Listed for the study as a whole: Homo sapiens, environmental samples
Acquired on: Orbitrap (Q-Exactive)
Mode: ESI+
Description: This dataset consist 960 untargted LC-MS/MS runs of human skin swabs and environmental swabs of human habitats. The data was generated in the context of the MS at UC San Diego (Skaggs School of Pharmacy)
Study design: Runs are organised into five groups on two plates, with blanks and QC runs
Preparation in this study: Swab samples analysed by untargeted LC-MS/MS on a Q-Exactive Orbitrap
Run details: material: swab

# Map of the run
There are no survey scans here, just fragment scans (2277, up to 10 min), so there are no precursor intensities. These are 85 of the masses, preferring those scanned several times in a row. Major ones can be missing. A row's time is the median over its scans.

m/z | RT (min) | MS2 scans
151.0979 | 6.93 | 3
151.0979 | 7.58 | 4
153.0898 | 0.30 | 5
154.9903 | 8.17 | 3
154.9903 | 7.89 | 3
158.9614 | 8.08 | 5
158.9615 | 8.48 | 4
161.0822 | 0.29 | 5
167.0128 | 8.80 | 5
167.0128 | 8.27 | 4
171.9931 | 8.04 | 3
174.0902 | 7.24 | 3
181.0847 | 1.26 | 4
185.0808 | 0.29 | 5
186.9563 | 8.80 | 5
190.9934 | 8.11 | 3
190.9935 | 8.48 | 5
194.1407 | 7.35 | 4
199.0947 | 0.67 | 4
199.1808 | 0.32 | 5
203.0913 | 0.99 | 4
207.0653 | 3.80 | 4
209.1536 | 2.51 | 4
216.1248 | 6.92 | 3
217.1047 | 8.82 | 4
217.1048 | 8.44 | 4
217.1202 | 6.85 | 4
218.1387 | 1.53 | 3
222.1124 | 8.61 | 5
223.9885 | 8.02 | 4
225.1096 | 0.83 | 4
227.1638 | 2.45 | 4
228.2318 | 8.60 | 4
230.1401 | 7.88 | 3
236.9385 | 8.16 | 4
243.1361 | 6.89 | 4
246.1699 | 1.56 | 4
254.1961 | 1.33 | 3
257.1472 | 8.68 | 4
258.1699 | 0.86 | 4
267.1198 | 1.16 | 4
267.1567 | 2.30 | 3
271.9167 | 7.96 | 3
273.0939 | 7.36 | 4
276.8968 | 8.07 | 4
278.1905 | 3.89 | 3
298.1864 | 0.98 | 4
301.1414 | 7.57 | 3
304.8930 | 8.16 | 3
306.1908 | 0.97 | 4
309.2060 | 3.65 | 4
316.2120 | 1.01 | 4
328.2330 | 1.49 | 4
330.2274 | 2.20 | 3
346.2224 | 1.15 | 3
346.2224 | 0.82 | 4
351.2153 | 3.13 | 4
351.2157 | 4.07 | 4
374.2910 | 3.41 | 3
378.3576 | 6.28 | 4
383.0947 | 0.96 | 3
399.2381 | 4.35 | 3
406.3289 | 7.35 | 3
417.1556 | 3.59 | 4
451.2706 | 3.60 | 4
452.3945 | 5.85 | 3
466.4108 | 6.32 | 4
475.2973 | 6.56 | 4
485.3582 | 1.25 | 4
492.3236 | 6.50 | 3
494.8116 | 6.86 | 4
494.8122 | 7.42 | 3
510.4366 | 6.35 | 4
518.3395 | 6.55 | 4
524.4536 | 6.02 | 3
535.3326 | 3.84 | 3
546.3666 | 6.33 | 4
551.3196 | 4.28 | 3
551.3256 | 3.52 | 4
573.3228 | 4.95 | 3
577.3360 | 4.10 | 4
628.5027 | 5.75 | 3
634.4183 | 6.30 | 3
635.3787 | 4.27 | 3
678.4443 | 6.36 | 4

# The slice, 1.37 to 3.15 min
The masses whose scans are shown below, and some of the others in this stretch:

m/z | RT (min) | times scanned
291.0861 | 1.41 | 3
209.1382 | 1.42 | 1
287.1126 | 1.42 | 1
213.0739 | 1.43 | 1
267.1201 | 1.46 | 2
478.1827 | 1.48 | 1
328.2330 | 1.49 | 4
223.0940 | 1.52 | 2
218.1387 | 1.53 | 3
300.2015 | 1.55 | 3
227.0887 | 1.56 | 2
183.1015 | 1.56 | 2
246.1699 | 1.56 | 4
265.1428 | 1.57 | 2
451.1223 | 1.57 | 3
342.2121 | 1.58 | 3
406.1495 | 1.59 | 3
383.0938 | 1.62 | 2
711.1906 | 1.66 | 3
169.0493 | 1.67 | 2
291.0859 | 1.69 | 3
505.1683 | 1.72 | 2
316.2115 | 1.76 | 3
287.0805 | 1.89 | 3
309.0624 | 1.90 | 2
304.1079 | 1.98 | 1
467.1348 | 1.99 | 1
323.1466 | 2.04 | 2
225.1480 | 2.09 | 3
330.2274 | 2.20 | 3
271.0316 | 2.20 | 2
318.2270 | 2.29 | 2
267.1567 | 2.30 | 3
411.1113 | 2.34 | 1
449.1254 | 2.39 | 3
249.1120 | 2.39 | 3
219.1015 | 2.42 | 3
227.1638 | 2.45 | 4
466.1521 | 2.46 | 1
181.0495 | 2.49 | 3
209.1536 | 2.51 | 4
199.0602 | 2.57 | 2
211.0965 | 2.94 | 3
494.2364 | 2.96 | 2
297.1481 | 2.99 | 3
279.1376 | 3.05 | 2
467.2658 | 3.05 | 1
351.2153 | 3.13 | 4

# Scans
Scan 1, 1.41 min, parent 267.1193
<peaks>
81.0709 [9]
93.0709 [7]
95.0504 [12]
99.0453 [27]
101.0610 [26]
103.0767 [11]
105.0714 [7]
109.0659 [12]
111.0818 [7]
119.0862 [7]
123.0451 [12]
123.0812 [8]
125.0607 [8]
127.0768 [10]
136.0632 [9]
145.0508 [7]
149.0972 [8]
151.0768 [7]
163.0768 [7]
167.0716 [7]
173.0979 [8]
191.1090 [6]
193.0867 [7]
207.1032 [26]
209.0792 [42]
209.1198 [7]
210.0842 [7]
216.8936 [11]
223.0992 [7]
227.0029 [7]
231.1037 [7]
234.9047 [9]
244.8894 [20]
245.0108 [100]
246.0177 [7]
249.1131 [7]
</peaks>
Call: By mass alone: 125.0607 C7H9O2+.

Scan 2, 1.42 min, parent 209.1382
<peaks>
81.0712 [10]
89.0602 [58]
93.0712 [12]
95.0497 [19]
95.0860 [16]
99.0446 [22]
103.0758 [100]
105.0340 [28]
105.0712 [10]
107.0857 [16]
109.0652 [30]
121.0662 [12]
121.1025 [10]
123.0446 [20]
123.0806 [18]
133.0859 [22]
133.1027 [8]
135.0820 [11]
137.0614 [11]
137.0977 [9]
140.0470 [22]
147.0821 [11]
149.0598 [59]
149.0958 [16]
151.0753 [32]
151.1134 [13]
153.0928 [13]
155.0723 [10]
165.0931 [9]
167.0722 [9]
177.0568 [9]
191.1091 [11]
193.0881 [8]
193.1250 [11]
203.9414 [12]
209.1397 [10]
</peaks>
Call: Tentatively COCCOCCOCCOCCO (C9H20O5, [M+H]+).

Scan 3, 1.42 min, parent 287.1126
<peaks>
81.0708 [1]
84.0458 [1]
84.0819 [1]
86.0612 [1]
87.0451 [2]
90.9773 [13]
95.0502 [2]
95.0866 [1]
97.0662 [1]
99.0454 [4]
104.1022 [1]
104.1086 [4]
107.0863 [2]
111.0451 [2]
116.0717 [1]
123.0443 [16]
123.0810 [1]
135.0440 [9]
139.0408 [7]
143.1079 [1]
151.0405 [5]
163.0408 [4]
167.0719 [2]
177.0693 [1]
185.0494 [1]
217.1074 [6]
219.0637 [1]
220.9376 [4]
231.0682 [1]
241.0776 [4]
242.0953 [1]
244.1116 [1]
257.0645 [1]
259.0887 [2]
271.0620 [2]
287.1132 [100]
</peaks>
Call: Tentative composition C13H19O7+.

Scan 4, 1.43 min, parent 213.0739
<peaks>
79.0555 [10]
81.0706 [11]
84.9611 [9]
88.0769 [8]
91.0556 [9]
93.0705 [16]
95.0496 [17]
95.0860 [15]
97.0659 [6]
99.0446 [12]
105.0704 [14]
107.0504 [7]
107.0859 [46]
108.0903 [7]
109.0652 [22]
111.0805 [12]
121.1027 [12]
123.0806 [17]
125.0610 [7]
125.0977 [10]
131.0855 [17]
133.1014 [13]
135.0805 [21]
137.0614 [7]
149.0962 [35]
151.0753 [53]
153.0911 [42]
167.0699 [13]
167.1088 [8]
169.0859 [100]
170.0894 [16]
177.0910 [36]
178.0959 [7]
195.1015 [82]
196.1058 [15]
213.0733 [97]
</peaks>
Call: Tentative composition C8H14NaO5+. Another ion of the same compound would help confirm this.

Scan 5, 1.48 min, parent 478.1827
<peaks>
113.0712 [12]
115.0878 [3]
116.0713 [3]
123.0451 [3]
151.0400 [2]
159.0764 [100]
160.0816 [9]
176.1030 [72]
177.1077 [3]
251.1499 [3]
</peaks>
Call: By mass alone: 159.0764 C6H11N2O3+, 113.0712 C5H9N2O+.

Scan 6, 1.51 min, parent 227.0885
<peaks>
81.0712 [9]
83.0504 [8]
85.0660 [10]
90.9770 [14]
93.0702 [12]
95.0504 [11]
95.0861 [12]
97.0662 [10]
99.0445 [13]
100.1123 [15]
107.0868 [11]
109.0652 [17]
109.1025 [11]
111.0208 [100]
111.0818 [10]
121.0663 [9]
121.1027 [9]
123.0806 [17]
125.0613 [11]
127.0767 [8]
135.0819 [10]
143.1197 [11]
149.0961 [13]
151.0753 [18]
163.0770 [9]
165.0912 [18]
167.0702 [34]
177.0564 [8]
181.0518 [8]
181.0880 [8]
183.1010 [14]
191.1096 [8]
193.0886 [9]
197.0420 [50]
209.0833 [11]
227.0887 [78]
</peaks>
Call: C9H16NaO5+; most likely C9H16O5 as [M+Na]+. No structure assigned. Another ion of the same compound would help confirm this.
Peak formulas, by exact mass:
93.0702 C7H9+
95.0861 C7H11+ (loss of C2H5NaO5)
99.0445 C5H7O2+ (loss of C4H9NaO3)
109.0652 C7H9O+
151.0753 C9H11O2+
167.0702 C9H11O3+
197.0420 C7H10NaO5+ (loss of C2H6)
227.0887 C9H16NaO5+ precursor

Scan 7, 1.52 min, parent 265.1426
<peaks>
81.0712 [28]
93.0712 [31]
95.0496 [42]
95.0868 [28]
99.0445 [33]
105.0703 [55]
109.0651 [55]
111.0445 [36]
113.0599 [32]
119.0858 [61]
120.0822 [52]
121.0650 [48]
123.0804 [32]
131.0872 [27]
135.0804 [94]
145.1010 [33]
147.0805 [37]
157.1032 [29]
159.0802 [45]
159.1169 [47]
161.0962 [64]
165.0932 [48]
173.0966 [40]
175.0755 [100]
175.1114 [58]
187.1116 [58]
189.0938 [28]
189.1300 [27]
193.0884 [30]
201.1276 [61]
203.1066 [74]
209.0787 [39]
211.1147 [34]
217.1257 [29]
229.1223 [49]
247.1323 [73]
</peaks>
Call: Mass differences fit H2O to 247.1323, 2 H2O to 229.1223, CH2O2 + H2O to 201.1276, C6H10O4 to 119.0858. By mass alone: 159.1169 C12H15+, 145.1010 C11H13+, 121.0650 C8H9O+, 119.0858 C9H11+, 113.0599 C6H9O2+, 111.0445 C6H7O2+, 109.0651 C7H9O+, 105.0703 C8H9+, 99.0445 C5H7O2+, 95.0496 C6H7O+.

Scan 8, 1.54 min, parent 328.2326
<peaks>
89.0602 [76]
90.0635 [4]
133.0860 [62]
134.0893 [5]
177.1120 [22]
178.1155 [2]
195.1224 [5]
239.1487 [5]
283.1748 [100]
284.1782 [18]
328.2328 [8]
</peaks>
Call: Tentatively CCOCCOCCOCCOCCOCCOCCO (C14H30O7, [M+NH4]+). Class: Organooxygen compounds.
Structure candidates for C14H30O7 [M+NH4]+, most likely first:
CCOCCOCCOCCOCCOCCOCCO 0.62
none of these 0.38
Peak formulas, by exact mass:
89.0602 C4H9O2+
133.0860 C6H13O3+
177.1120 C8H17O4+
195.1224 C8H19O5+ (loss of C6H15NO2)
239.1487 C10H23O6+ (loss of C4H11NO)
283.1748 C12H27O7+ (loss of C2H7N)
328.2328 C14H34NO7+ precursor

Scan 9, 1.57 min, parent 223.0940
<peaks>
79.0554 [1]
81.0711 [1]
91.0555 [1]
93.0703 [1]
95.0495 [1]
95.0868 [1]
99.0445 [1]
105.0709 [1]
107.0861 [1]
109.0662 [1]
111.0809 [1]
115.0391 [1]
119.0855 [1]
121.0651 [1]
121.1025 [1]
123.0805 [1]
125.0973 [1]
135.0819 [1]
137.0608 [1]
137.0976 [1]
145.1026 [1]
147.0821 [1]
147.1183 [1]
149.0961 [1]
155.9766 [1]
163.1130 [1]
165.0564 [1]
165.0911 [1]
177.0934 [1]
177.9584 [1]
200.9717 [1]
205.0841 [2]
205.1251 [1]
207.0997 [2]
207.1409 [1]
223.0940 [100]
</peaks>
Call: C10H16NaO4+; most likely C10H16O4 as [M+Na]+. No structure assigned.

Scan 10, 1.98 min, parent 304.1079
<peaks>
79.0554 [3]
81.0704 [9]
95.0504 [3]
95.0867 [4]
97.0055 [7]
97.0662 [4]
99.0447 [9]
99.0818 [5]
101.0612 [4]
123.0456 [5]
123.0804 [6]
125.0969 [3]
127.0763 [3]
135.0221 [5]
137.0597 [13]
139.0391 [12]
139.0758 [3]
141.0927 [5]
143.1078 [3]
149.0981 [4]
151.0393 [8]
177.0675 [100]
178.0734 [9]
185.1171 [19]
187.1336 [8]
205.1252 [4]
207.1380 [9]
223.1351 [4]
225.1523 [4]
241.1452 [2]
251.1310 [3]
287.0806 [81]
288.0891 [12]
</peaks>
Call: Tentative composition C9H24NO6P2+. Another ion of the same compound would help confirm this.
Peak formulas, by exact mass:
81.0704 C6H9+
97.0055 CH6O3P+
99.0447 C5H7O2+
137.0597 C8H9O2+
139.0391 C7H7O3+
151.0393 C8H7O3+
177.0675 C7H14O3P+
287.0806 C9H21O6P2+ (loss of NH3)

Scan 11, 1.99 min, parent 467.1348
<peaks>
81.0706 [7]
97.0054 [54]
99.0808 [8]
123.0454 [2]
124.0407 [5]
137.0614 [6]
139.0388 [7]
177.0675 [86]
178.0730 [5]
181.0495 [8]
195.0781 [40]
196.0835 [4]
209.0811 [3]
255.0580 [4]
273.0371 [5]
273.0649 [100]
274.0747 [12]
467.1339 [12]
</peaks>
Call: By mass alone: 99.0808 C6H11O+, 81.0706 C6H9+.

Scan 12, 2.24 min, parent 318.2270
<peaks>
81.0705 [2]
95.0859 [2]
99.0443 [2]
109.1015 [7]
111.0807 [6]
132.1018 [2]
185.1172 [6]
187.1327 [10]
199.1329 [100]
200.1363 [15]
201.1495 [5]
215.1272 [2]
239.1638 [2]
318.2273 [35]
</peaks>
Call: Candidate ion formulas, none certain: C16H32NO5+, score 0.72. Assuming C16H32NO5+: fragment formulas: 201.1495 C11H21O3+, 199.1329 C11H19O3+, 187.1327 C10H19O3+, 185.1172 C10H17O3+, 111.0807 C7H11O+, 109.1015 C8H13+.

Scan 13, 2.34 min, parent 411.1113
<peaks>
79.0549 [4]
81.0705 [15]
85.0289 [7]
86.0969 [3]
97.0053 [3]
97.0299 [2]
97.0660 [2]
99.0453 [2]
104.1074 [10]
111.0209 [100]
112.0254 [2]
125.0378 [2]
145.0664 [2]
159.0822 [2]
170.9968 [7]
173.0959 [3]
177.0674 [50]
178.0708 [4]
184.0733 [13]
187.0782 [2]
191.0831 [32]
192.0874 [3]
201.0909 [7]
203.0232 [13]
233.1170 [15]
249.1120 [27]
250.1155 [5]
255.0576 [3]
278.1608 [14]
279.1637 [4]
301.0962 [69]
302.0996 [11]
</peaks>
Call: By mass alone: 104.1074 C5H14NO+, 85.0289 C4H5O2+, 81.0705 C6H9+.

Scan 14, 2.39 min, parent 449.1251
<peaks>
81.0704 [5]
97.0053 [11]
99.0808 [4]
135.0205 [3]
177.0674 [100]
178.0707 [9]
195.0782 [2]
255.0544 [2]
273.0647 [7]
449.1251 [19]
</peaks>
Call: Tentatively CCC1(COP(C)(=O)OCC2(CC)COP(C)(=O)OC2)COP(C)(=O)OC1 (C15H31O9P3, [M+H]+). Class: Organic phosphonic acids and derivatives.
Structure candidates for C15H31O9P3 [M+H]+, most likely first:
CCC1(COP(C)(=O)OCC2(CC)COP(C)(=O)OC2)COP(C)(=O)OC1 0.68
none of these 0.32
Peak formulas, by exact mass:
81.0704 C6H9+
97.0053 CH6O3P+
99.0808 C6H11O+
177.0674 C7H14O3P+
273.0647 C8H19O6P2+ (loss of C7H13O3P)
449.1251 C15H32O9P3+ precursor

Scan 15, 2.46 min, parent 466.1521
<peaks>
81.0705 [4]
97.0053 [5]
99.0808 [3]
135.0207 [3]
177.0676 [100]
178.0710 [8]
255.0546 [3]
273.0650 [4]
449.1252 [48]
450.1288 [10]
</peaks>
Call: Comes out with scan 14, and the two masses fit one molecule, C15H31O9P3, as [M+H]+ there and [M+NH4]+ here. The ion is then C15H35NO9P3+.
Peak formulas, by exact mass:
97.0053 CH6O3P+
177.0676 C7H14O3P+
273.0650 C8H19O6P2+ (loss of C7H16NO3P)
449.1252 C15H32O9P3+ (loss of NH3)

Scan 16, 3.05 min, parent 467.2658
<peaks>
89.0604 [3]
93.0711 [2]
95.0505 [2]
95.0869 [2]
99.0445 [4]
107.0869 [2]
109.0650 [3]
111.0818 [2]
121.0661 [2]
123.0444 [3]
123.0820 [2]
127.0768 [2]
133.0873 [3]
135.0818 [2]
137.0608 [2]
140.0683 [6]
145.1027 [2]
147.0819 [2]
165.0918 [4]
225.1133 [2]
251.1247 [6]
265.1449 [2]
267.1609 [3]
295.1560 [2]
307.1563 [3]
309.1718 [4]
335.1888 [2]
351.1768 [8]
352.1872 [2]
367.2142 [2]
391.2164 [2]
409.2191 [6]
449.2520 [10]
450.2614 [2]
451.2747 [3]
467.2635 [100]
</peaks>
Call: By mass alone: 165.0918 C10H13O2+, 123.0444 C7H7O2+, 109.0650 C7H9O+, 99.0445 C5H7O2+, 89.0604 C4H9O2+.

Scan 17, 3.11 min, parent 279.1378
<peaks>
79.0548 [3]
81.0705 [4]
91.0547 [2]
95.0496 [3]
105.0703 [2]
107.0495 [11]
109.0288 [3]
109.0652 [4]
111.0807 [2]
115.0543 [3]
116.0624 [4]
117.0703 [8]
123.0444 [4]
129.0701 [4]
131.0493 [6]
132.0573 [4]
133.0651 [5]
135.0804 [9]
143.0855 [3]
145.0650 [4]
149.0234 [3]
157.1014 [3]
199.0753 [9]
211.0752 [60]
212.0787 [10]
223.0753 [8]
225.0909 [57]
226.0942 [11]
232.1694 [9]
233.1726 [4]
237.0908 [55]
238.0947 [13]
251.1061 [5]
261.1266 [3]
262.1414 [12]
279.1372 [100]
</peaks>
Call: [M+H]+ of C19H18O2; a weak lead is Oc1ccc2cc1Oc1ccc(cc1)CCC=CC=CC2 or something close to it.
Structure candidates for C19H18O2 [M+H]+, most likely first:
Oc1ccc2cc1Oc1ccc(cc1)CCC=CC=CC2 0.41
Oc1ccc2cc1-c1cc(ccc1O)CCC=CC=CC2 0.03
none of these 0.56
Peak formulas, by exact mass:
79.0548 C6H7+
81.0705 C6H9+ (loss of C13H10O2)
91.0547 C7H7+ (loss of C12H12O2)
95.0496 C6H7O+ (loss of C13H12O)
105.0703 C8H9+ (loss of C11H10O2)
107.0495 C7H7O+ (loss of C12H12O)
109.0288 C6H5O2+ (loss of C13H14)
109.0652 C7H9O+ (loss of C12H10O)
115.0543 C9H7+ (loss of C10H12O2)
117.0703 C9H9+ (loss of C10H10O2)
123.0444 C7H7O2+ (loss of C12H12)
129.0701 C10H9+ (loss of C9H10O2)
131.0493 C9H7O+ (loss of C10H12O)
133.0651 C9H9O+ (loss of C10H10O)
135.0804 C9H11O+ (loss of C10H8O)
143.0855 C11H11+ (loss of C8H8O2)
145.0650 C10H9O+ (loss of C9H10O)
157.1014 C12H13+ (loss of C7H6O2)
199.0753 C13H11O2+ (loss of C6H8)
211.0752 C14H11O2+ (loss of C5H8)
223.0753 C15H11O2+ (loss of C4H8)
225.0909 C15H13O2+ (loss of C4H6)
237.0908 C16H13O2+ (loss of C3H6)
251.1061 C17H15O2+ (loss of C2H4)
261.1266 C19H17O+ (loss of H2O)
279.1372 C19H19O2+ precursor

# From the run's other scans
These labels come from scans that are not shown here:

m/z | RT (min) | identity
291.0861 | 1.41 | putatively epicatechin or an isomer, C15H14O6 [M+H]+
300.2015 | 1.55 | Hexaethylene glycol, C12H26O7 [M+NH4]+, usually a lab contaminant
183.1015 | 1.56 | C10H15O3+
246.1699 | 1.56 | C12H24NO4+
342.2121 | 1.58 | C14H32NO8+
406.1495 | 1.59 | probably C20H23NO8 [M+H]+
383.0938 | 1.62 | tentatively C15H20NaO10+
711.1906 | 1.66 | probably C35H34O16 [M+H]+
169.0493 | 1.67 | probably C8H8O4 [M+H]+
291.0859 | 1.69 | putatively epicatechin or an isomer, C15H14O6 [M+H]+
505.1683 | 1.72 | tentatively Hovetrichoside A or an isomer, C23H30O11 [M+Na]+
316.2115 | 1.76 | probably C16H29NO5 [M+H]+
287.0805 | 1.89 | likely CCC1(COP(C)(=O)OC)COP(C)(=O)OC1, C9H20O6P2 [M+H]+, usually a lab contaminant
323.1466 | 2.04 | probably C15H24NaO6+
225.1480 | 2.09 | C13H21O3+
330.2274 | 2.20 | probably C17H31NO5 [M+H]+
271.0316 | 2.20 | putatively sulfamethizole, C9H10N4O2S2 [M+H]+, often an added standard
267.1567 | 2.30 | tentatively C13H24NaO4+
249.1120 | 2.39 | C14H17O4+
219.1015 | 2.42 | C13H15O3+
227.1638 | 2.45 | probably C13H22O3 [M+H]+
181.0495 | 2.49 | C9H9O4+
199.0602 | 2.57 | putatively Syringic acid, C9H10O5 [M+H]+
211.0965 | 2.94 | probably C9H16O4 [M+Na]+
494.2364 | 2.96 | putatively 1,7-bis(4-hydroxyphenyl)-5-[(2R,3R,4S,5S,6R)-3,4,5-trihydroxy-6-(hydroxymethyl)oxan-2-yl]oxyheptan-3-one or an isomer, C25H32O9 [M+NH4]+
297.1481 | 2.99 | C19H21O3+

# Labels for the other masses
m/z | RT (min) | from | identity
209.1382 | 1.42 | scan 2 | tentatively COCCOCCOCCOCCO, C9H20O5 [M+H]+, usually a lab contaminant
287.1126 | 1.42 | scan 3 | tentatively C13H19O7+
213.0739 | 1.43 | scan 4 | tentatively C8H14NaO5+
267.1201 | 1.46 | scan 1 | no label
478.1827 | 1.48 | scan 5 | no label
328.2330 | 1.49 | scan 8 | tentatively CCOCCOCCOCCOCCOCCOCCO, C14H30O7 [M+NH4]+, usually a lab contaminant
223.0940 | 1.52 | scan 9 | probably C10H16O4 [M+Na]+
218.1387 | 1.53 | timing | probably [M+NH4]+ of the molecule that gives 223.0940 (C10H16O4)
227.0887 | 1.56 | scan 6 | probably C9H16O5 [M+Na]+
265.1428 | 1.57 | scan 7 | no label
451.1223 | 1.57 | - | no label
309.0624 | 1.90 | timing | probably [M+Na]+ of the molecule that gives 287.0805 (likely CCC1(COP(C)(=O)OC)COP(C)(=O)OC1), usually a lab contaminant
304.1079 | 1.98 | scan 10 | tentatively C9H24NO6P2+
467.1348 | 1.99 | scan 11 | no label
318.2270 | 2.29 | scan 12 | no label
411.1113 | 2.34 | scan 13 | no label
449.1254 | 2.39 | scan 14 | tentatively CCC1(COP(C)(=O)OCC2(CC)COP(C)(=O)OC2)COP(C)(=O)OC1, C15H31O9P3 [M+H]+, usually a lab contaminant
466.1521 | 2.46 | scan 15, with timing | probably [M+NH4]+ of the molecule that gives 449.1254 (C15H31O9P3), usually a lab contaminant
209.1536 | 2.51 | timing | probably [M+H-H2O]+ of the molecule that gives 227.1638 (C13H22O3)
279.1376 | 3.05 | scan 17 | tentatively Oc1ccc2cc1Oc1ccc(cc1)CCC=CC=CC2 or an isomer, C19H18O2 [M+H]+
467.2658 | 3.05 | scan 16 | no label
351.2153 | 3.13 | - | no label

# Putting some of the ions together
- At 1.52 min, 2 masses probably come from one molecule, C10H16O4: 223.0940 [M+Na]+ and 218.1387 [M+NH4]+.
- At 1.89 min, 2 masses probably come from one molecule, likely CCC1(COP(C)(=O)OC)COP(C)(=O)OC1 (C9H20O6P2), usually a lab contaminant: 287.0805 [M+H]+ and 309.0624 [M+Na]+.
- At 2.39 min, 2 masses probably come from one molecule, tentatively CCC1(COP(C)(=O)OCC2(CC)COP(C)(=O)OC2)COP(C)(=O)OC1 (C15H31O9P3), usually a lab contaminant: 449.1254 [M+H]+ and 466.1521 [M+NH4]+.
- At 2.45 min, 2 masses probably come from one molecule, C13H22O3: 227.1638 [M+H]+ and 209.1536 [M+H-H2O]+.